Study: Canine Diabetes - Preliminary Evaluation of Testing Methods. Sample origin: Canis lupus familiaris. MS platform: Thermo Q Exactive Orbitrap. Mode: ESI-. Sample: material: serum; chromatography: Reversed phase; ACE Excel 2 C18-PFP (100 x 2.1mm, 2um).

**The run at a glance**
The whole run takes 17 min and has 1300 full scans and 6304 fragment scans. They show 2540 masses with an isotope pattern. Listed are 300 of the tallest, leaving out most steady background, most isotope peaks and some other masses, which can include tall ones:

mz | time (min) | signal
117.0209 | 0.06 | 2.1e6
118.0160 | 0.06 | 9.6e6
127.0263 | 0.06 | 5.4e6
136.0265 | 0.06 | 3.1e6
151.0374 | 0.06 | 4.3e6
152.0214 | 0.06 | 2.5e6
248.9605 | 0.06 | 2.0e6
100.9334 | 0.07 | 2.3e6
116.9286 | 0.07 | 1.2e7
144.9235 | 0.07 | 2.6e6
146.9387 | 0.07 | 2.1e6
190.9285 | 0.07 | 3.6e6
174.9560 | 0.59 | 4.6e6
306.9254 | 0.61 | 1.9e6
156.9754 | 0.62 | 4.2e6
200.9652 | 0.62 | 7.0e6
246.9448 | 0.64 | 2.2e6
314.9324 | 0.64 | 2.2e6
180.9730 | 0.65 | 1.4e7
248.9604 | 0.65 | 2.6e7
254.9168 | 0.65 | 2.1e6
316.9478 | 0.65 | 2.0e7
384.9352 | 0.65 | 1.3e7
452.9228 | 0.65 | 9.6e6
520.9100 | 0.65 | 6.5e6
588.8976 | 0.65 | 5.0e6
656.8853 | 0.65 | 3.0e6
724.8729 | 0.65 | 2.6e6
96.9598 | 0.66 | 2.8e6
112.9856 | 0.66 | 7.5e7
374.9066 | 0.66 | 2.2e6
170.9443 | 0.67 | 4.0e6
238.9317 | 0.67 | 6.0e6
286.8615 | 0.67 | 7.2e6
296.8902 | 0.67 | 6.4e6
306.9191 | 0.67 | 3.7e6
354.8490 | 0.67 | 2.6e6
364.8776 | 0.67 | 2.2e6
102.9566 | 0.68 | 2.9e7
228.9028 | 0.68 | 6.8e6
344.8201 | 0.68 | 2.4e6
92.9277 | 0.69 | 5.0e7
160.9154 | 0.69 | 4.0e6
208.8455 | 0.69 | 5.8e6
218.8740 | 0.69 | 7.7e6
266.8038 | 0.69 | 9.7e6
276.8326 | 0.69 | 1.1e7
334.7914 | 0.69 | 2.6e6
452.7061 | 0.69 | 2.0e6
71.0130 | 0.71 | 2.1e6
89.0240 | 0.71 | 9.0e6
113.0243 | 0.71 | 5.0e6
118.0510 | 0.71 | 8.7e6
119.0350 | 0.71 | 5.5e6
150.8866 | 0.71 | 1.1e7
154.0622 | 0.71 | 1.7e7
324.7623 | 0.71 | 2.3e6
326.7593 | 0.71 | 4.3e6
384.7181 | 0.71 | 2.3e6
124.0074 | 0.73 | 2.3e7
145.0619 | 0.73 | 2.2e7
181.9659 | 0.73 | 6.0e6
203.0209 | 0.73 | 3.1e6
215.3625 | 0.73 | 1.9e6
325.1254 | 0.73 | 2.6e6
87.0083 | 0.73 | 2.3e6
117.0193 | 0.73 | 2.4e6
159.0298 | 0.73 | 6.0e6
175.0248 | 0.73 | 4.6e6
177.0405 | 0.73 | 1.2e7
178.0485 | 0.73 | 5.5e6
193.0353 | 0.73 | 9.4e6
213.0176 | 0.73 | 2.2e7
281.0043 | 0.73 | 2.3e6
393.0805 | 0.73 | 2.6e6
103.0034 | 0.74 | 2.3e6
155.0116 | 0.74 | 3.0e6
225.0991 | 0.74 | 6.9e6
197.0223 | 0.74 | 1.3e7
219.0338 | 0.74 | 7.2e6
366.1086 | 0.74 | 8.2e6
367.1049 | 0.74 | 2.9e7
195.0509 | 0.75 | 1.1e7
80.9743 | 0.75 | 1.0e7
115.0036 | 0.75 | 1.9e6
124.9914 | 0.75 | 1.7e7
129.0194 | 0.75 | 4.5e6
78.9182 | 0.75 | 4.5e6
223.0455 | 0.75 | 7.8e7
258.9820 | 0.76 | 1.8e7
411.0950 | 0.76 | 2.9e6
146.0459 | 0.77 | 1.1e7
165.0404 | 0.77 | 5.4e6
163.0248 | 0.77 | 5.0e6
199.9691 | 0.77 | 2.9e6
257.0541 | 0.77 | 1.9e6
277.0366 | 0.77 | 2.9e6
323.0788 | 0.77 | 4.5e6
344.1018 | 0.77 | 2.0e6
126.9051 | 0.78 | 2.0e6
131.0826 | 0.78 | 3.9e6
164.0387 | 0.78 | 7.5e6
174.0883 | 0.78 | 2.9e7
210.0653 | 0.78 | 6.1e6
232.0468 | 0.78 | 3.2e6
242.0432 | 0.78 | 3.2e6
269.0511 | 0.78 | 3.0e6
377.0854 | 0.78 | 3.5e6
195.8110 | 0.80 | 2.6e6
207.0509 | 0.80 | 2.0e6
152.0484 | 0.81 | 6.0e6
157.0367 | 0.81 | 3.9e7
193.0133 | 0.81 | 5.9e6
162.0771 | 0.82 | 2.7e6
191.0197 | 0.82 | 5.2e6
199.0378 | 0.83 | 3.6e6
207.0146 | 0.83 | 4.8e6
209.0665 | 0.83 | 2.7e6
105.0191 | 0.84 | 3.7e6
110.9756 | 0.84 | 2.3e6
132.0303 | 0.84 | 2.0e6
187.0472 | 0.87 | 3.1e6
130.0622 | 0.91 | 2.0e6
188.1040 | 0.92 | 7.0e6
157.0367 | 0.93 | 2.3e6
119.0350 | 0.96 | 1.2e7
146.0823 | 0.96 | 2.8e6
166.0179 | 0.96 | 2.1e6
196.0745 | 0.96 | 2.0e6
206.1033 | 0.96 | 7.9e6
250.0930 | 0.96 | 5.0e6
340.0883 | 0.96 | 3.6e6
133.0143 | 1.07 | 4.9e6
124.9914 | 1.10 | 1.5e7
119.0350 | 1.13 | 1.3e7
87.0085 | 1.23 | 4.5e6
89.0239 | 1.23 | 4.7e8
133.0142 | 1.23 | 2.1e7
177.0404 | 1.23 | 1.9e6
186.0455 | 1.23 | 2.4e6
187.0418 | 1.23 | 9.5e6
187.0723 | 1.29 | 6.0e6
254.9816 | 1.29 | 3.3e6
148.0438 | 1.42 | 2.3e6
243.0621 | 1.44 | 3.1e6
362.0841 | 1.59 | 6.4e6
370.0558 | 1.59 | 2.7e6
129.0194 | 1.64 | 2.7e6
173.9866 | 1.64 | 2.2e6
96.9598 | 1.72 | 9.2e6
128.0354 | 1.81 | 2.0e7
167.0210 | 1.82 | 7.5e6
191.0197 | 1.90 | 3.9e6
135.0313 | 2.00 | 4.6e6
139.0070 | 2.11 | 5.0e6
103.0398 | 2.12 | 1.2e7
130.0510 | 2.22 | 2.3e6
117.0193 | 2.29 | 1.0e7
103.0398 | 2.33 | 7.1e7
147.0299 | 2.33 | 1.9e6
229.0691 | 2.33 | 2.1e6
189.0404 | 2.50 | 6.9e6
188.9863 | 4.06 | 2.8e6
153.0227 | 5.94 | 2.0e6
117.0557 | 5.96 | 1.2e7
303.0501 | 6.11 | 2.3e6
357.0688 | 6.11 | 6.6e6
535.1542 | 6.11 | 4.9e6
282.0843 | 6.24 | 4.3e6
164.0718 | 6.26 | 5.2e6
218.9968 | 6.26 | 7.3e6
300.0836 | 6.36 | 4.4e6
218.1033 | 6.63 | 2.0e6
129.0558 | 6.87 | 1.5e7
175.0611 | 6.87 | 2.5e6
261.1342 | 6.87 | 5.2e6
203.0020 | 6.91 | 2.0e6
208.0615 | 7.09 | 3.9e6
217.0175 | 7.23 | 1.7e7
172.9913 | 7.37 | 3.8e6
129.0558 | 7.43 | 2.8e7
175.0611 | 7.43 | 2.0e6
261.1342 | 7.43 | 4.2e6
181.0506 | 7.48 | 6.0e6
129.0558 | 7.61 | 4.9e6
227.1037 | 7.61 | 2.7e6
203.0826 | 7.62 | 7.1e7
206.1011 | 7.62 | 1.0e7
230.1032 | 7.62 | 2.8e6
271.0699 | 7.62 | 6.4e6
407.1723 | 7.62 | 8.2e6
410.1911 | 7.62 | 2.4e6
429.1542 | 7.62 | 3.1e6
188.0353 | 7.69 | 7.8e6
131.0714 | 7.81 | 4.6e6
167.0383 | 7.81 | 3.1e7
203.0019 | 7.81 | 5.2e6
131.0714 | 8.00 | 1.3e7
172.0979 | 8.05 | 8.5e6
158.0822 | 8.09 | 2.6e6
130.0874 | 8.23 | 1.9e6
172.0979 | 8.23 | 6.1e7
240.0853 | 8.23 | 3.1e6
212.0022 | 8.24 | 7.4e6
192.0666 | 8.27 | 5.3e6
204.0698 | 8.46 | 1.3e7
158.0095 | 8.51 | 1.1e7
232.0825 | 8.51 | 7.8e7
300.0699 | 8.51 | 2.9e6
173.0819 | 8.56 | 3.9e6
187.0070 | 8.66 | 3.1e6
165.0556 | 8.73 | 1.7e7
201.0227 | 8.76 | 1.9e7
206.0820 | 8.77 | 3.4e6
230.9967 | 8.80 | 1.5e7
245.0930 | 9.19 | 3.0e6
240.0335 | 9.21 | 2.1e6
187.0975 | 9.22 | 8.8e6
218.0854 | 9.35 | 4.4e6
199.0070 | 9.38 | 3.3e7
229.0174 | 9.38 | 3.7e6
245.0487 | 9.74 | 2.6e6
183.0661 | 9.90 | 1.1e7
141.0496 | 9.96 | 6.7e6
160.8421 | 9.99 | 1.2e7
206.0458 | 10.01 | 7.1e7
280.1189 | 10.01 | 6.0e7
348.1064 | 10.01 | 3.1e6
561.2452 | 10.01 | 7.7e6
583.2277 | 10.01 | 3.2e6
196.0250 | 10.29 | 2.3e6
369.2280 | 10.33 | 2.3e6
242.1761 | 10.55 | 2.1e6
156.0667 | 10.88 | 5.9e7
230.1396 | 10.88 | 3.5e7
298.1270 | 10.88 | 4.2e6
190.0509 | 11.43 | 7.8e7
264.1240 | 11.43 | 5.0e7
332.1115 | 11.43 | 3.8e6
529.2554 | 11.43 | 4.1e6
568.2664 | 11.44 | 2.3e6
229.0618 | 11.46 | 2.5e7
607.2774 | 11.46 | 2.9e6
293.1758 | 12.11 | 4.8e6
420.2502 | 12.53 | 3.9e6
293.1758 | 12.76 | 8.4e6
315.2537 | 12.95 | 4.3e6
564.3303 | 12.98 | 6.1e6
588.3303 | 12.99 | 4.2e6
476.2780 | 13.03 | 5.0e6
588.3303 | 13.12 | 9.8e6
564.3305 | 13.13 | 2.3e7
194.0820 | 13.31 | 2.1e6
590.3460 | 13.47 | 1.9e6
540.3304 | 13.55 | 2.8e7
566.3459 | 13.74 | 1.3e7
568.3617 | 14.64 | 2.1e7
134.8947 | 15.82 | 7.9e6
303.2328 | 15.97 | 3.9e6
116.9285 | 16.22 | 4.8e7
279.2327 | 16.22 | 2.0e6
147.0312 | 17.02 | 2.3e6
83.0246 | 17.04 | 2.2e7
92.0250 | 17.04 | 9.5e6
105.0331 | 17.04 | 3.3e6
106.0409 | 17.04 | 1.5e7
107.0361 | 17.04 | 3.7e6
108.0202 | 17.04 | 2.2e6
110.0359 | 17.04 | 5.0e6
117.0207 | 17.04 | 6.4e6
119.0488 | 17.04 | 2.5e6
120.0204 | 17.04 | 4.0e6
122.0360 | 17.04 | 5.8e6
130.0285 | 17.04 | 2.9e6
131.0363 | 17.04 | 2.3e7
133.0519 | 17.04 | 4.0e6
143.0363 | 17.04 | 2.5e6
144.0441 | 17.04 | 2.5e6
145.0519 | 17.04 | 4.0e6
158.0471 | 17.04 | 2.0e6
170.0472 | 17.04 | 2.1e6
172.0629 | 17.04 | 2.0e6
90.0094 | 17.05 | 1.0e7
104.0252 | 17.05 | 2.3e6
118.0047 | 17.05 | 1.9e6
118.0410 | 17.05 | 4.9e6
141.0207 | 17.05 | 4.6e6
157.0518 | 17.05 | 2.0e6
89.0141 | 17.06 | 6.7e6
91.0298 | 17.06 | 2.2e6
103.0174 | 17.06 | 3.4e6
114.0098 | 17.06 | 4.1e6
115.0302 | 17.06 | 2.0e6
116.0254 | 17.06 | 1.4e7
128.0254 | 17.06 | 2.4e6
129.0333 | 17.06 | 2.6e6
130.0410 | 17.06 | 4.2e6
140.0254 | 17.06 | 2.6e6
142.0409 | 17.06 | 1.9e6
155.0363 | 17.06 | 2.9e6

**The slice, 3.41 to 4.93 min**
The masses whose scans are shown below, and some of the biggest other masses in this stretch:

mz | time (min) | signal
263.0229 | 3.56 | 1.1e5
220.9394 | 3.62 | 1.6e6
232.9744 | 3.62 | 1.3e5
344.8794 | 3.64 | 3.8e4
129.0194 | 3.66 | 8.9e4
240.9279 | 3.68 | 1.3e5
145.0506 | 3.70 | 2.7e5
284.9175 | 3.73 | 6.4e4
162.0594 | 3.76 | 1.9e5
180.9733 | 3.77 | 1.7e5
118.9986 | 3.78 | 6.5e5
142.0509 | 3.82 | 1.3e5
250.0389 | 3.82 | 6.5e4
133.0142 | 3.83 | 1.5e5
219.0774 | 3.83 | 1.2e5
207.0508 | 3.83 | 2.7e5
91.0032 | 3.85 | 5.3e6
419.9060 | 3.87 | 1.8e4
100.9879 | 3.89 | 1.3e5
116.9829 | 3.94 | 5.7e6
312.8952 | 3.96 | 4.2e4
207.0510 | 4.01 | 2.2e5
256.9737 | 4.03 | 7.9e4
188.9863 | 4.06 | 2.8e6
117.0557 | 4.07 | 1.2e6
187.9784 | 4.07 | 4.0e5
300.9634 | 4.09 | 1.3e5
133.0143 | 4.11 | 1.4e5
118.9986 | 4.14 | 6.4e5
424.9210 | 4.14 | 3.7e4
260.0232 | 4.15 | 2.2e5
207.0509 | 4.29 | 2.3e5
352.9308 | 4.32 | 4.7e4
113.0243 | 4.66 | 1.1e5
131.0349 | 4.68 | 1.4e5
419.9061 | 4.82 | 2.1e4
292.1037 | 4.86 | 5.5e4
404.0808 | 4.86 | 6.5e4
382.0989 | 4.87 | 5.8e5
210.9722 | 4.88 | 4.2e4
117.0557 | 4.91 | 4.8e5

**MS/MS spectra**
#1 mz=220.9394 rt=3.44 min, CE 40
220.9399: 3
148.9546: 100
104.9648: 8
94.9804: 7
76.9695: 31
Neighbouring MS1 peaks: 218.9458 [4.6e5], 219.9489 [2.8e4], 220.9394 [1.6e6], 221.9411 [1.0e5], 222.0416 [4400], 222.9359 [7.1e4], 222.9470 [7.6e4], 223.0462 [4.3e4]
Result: Likely inorganic or metal-containing ion.

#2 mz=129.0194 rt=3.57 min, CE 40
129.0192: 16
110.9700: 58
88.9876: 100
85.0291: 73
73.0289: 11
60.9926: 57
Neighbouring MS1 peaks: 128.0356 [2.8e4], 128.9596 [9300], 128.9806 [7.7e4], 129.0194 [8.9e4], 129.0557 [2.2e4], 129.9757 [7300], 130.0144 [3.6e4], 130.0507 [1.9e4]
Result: Fragments: 88.9876 C2HO4-, 85.0291 C4H5O2-. The ion is C5H5O4-.

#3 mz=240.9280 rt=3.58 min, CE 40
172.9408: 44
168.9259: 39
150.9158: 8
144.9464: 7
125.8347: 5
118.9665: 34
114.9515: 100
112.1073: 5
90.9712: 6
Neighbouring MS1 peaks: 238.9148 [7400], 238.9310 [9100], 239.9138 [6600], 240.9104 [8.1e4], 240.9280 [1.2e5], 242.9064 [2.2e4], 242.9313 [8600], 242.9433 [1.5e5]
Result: Likely inorganic or metal-containing ion.

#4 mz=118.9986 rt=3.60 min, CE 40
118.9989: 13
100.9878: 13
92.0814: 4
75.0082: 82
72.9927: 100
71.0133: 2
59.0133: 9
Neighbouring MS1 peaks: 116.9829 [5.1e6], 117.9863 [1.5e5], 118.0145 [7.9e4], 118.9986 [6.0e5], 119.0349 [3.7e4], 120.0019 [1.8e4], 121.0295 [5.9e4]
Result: Fragment formulas: 75.0082 C2H3O3-, 72.9927 C2HO3-. The ion is C3H3O5-.

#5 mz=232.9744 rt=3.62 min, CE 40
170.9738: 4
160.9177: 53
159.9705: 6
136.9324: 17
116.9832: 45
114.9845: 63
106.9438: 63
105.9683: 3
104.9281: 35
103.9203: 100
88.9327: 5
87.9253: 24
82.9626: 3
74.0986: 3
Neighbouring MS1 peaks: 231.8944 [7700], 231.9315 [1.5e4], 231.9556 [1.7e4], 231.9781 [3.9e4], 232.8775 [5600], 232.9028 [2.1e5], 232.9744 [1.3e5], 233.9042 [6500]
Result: Likely inorganic or metal-containing ion. The spectrum may be mixed.

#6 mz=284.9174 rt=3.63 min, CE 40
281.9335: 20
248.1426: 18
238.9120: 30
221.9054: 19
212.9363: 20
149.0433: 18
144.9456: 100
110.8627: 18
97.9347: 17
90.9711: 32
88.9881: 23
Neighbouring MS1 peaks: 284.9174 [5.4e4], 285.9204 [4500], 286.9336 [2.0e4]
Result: Likely inorganic or metal-containing ion.

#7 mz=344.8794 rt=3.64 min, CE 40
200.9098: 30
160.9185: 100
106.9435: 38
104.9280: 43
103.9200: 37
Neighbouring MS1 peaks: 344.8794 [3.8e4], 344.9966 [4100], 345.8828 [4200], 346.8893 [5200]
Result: Likely inorganic or metal-containing ion.

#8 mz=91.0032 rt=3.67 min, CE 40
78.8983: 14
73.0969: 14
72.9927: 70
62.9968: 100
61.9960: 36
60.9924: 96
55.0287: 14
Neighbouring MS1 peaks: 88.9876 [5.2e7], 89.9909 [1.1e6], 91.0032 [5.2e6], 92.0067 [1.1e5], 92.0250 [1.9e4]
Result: Losses from the precursor: H2O to 72.9927, CH2O to 60.9924. No confident formula. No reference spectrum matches.

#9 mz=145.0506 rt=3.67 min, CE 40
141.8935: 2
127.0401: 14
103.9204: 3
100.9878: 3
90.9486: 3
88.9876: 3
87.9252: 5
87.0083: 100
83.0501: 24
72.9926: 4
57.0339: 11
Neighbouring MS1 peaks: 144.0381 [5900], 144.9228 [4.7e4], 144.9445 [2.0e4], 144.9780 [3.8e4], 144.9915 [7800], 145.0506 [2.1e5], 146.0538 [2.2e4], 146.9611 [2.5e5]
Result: Peaks explained: 127.0401 C6H7O3-, 87.0083 C3H3O3-, 83.0501 C5H7O-. The ion is C6H9O4-.

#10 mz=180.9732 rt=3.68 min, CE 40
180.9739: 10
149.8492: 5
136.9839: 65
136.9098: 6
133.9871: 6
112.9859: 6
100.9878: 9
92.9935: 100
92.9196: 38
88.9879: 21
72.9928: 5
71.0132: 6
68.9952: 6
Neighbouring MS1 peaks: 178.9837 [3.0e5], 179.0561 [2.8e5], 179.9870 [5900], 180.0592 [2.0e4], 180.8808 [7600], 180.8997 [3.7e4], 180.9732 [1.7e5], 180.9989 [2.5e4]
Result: Likely inorganic or metal-containing ion.

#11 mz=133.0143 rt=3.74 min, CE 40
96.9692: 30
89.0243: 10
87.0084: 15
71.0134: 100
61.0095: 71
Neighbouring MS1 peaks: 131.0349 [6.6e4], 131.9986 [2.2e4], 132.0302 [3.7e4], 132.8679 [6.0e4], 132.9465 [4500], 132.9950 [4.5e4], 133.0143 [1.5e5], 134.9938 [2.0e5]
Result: Fragments: 89.0243 C3H5O3-, 87.0084 C3H3O3-, 71.0134 C3H3O2-. The ion is C4H5O5-.

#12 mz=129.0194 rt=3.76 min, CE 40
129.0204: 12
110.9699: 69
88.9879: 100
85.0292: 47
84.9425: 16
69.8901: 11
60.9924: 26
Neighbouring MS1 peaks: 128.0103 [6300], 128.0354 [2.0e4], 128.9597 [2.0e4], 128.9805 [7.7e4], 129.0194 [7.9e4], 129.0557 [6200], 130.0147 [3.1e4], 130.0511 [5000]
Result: Assigned product ions: 88.9879 C2HO4-, 85.0292 C4H5O2-. The ion is C5H5O4-.

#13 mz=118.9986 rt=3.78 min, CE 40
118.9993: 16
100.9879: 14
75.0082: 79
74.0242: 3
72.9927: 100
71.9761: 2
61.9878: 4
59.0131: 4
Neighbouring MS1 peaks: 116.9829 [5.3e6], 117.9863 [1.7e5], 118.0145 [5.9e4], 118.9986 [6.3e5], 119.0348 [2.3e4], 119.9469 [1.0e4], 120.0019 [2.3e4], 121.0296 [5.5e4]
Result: Fragment formulas: 100.9879 C3HO4-, 75.0082 C2H3O3-, 72.9927 C2HO3-. The ion is C3H3O5-.

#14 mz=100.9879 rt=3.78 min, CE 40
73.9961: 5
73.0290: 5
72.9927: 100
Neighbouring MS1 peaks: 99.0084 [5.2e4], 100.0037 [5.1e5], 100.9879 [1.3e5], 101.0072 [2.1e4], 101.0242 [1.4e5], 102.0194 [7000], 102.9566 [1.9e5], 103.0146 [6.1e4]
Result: Ion C3HO4-, likely [M-H]- of C3H2O4; structure open.
Possible structures (probability):
  0.13 4-hydroxyoxetane-2,3-dione, O=C1OC(O)C1=O as [M-H]-
  0.09 2,3-Dioxopropanoic acid, O=CC(=O)C(=O)O as [M-H]-
  0.06 2,5,6-trioxatricyclo[2.1.1.01,4]hexan-3-ol, OC1OC23OC12O3 as [M-H]-
  0.04 formyl 2-oxoacetate, O=COC(=O)C=O as [M-H]-
  0.03 Tartronic acid, O=C(O)C(O)C(=O)O as [M-H-H2O]-
  0.65 other

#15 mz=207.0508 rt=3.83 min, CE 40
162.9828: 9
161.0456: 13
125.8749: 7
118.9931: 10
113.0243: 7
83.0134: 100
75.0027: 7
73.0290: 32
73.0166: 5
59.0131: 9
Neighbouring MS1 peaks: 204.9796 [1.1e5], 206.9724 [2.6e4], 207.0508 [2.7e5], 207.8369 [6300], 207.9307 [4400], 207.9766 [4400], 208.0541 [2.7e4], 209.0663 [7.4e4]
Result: Assigned product ions: 83.0134 C4H3O2-, 73.0290 C3H5O2-. The ion is C7H11O7-.

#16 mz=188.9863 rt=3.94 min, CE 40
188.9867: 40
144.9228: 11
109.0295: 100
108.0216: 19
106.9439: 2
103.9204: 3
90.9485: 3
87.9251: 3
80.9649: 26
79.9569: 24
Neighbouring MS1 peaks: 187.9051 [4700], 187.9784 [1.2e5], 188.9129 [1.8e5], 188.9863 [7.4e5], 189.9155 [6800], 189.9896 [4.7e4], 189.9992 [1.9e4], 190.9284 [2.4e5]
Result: Assigned ions: 109.0295 C6H5O2-, 80.9649 HO3S-. Ion C6H5O5S-, likely [M-H]- of C6H6O5S; structure open.
Possible structures for C6H6O5S [M-H]- (probability):
  0.23 Quinol sulfate, O=S(=O)(O)Oc1ccc(O)cc1
  0.13 1-hydroxy-6-oxocyclohexa-2,4-diene-1-sulfonic acid, O=C1C=CC=CC1(O)S(=O)(=O)O
  0.09 Pyrocatechol sulfate, O=S(=O)(O)Oc1ccccc1O
  0.05 2,5-dioxocyclohex-3-ene-1-sulfonic acid, O=C1C=CC(=O)C(S(=O)(=O)O)C1
  0.03 1-hydroxy-4-oxocyclohexa-2,5-diene-1-sulfonic acid, O=C1C=CC(O)(S(=O)(=O)O)C=C1
  0.47 other

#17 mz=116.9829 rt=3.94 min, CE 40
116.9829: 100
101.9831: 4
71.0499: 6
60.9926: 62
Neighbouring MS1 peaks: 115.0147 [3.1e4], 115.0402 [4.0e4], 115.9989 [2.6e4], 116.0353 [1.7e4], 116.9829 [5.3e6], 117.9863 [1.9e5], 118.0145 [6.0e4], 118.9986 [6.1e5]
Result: The ion is C3HO5-.

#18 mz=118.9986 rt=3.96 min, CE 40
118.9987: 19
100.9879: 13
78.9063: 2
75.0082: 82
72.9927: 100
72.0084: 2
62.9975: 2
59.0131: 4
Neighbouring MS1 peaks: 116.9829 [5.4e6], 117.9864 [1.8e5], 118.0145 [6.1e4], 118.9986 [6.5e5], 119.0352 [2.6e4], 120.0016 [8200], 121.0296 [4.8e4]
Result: Assigned product ions: 100.9879 C3HO4-, 75.0082 C2H3O3-, 72.9927 C2HO3-. The ion is C3H3O5-.

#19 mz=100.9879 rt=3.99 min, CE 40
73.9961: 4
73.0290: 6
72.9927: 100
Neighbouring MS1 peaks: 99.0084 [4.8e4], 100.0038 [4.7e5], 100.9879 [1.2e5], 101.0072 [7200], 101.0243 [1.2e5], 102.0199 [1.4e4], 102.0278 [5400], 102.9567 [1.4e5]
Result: Ion C3HO4-, likely [M-H]- of C3H2O4; structure open.
Possible structures (probability):
  0.13 4-hydroxyoxetane-2,3-dione, O=C1OC(O)C1=O as [M-H]-
  0.09 2,3-Dioxopropanoic acid, O=CC(=O)C(=O)O as [M-H]-
  0.06 2,5,6-trioxatricyclo[2.1.1.01,4]hexan-3-ol, OC1OC23OC12O3 as [M-H]-
  0.04 formyl 2-oxoacetate, O=COC(=O)C=O as [M-H]-
  0.03 Tartronic acid, O=C(O)C(O)C(=O)O as [M-H-H2O]-
  0.65 other

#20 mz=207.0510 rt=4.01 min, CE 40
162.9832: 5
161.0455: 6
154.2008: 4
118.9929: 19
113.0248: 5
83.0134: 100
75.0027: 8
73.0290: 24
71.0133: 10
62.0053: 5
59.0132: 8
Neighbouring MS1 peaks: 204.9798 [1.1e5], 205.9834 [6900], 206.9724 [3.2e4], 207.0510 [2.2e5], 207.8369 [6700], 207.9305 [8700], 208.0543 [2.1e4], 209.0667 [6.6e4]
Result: Assigned product ions: 161.0455 C6H9O5-, 113.0248 C5H5O3-, 83.0134 C4H3O2-, 73.0290 C3H5O2-, 71.0133 C3H3O2-, 59.0132 C2H3O2-. The ion is C7H11O7-.

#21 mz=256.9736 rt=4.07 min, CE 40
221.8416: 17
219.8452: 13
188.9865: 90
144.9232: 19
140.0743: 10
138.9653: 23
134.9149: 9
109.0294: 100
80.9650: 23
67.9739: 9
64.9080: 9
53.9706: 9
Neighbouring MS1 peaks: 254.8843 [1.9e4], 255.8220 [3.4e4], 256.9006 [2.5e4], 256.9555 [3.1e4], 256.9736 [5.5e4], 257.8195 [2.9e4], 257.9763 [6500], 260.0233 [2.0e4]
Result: Appears at about the same time as scan 16, and together they fit one molecule, C6H6O5S, as [M-H]- there and [M-H+HCOONa]- here. The ion is then C7H6NaO7S-.

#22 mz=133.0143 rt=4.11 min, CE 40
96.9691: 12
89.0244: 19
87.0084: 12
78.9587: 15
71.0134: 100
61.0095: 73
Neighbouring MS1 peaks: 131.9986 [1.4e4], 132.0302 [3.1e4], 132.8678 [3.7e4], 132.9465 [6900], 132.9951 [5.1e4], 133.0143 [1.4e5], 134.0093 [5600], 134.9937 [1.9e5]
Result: Peaks explained: 89.0244 C3H5O3-, 87.0084 C3H3O3-, 71.0134 C3H3O2-. The ion is C4H5O5-.

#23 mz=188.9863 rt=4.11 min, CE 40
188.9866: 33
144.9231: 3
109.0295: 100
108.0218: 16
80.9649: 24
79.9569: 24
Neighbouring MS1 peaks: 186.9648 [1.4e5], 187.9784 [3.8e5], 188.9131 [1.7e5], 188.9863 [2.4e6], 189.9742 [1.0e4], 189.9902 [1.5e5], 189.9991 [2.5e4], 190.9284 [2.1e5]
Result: Assigned product ions: 109.0295 C6H5O2-, 80.9649 HO3S-. The ion is C6H5O5S-.

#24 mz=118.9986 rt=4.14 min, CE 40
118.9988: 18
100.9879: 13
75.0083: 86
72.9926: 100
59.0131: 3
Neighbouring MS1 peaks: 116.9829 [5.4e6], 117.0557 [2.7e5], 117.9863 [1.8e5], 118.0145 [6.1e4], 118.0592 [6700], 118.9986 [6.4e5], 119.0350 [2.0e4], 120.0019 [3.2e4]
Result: Assigned product ions: 75.0083 C2H3O3-, 72.9926 C2HO3-. The ion is C3H3O5-.

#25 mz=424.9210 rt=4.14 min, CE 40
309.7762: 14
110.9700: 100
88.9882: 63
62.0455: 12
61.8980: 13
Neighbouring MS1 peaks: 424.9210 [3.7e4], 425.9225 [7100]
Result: Likely inorganic or metal-containing ion.

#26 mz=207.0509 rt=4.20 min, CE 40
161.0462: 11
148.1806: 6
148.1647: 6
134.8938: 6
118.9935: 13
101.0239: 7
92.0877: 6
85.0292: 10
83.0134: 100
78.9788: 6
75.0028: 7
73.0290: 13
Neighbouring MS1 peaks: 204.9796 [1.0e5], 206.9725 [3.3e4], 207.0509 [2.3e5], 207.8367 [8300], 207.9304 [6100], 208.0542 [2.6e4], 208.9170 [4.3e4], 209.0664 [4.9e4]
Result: Peaks explained: 161.0462 C6H9O5-, 101.0239 C4H5O3-, 85.0292 C4H5O2-, 83.0134 C4H3O2-, 73.0290 C3H5O2-. The ion is C7H11O7-.

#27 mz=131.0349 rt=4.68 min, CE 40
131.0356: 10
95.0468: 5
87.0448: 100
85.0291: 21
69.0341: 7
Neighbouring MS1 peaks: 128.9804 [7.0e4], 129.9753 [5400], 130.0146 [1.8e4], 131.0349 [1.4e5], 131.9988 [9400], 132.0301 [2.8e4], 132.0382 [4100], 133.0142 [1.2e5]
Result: Assigned product ions: 87.0448 C4H7O2-, 85.0291 C4H5O2-, 69.0341 C4H5O-. The ion is C5H7O4-.

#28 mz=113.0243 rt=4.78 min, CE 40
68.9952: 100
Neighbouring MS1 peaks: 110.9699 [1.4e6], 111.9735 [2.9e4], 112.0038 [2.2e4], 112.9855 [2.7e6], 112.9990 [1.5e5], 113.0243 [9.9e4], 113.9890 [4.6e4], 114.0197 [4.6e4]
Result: Ion C5H5O3-, likely [M-H]- of C5H6O3; structure open. Some main peaks are unassigned, so the spectrum may be mixed. The spectrum may be mixed.

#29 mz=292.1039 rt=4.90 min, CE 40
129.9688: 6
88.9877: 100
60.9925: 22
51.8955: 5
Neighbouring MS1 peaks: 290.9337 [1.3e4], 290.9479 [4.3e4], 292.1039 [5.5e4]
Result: Fragment formulas: 88.9877 C2HO4-, 60.9925 CHO3-. The ion is C11H18NO8-.

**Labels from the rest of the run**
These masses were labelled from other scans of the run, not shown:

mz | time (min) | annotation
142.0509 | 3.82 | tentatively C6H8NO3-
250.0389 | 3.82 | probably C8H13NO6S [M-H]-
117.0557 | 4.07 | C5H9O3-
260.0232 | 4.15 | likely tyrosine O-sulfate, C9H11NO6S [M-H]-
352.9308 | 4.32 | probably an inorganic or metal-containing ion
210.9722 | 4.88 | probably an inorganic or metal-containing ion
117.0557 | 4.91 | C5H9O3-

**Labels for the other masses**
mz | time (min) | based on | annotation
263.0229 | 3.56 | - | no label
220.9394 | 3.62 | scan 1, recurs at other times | probably an inorganic or metal-containing ion (perhaps background, or a peak's tail)
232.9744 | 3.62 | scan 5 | probably an inorganic or metal-containing ion
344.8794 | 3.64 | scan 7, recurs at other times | probably an inorganic or metal-containing ion (perhaps background, or a peak's tail)
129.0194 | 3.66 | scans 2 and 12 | C5H5O4-
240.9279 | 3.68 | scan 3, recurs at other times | probably an inorganic or metal-containing ion (perhaps background, or a peak's tail)
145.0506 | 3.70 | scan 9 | C6H9O4-
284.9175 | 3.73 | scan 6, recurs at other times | probably an inorganic or metal-containing ion (perhaps background, or a peak's tail)
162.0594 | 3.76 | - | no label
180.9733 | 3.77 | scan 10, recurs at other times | probably an inorganic or metal-containing ion (perhaps background, or a peak's tail)
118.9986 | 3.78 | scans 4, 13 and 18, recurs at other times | C3H3O5- (perhaps background, or a peak's tail)
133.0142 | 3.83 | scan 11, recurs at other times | C4H5O5- (perhaps background, or a peak's tail)
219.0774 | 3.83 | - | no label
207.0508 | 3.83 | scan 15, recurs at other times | C7H11O7- (perhaps background, or a peak's tail)
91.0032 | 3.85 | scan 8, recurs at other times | no label (perhaps background, or a peak's tail)
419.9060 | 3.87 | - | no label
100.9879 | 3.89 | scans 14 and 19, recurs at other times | probably C3H2O4 [M-H]- (perhaps background, or a peak's tail)
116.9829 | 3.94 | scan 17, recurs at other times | C3HO5- (perhaps background, or a peak's tail)
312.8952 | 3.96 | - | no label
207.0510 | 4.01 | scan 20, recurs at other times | C7H11O7- (perhaps background, or a peak's tail)
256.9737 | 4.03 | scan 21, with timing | probably [M-H+HCOONa]- of the molecule that gives 188.9863 (C6H6O5S)
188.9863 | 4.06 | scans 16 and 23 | probably C6H6O5S [M-H]-
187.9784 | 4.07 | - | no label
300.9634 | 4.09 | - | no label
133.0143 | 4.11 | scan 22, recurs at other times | C4H5O5- (perhaps background, or a peak's tail)
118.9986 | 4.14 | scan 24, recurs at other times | C3H3O5- (perhaps background, or a peak's tail)
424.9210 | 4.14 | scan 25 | probably an inorganic or metal-containing ion
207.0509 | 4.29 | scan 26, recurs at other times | C7H11O7- (perhaps background, or a peak's tail)
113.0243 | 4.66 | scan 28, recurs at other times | probably C5H6O3 [M-H]- (the spectrum may be mixed) (perhaps background, or a peak's tail)
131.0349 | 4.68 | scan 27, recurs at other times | C5H7O4- (perhaps background, or a peak's tail)
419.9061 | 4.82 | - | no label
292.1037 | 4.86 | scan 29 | C11H18NO8-
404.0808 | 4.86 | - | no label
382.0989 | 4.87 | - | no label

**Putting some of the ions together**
- At 4.06 min, 2 masses probably come from one molecule, C6H6O5S: 188.9863 [M-H]- and 256.9737 [M-H+HCOONa]-.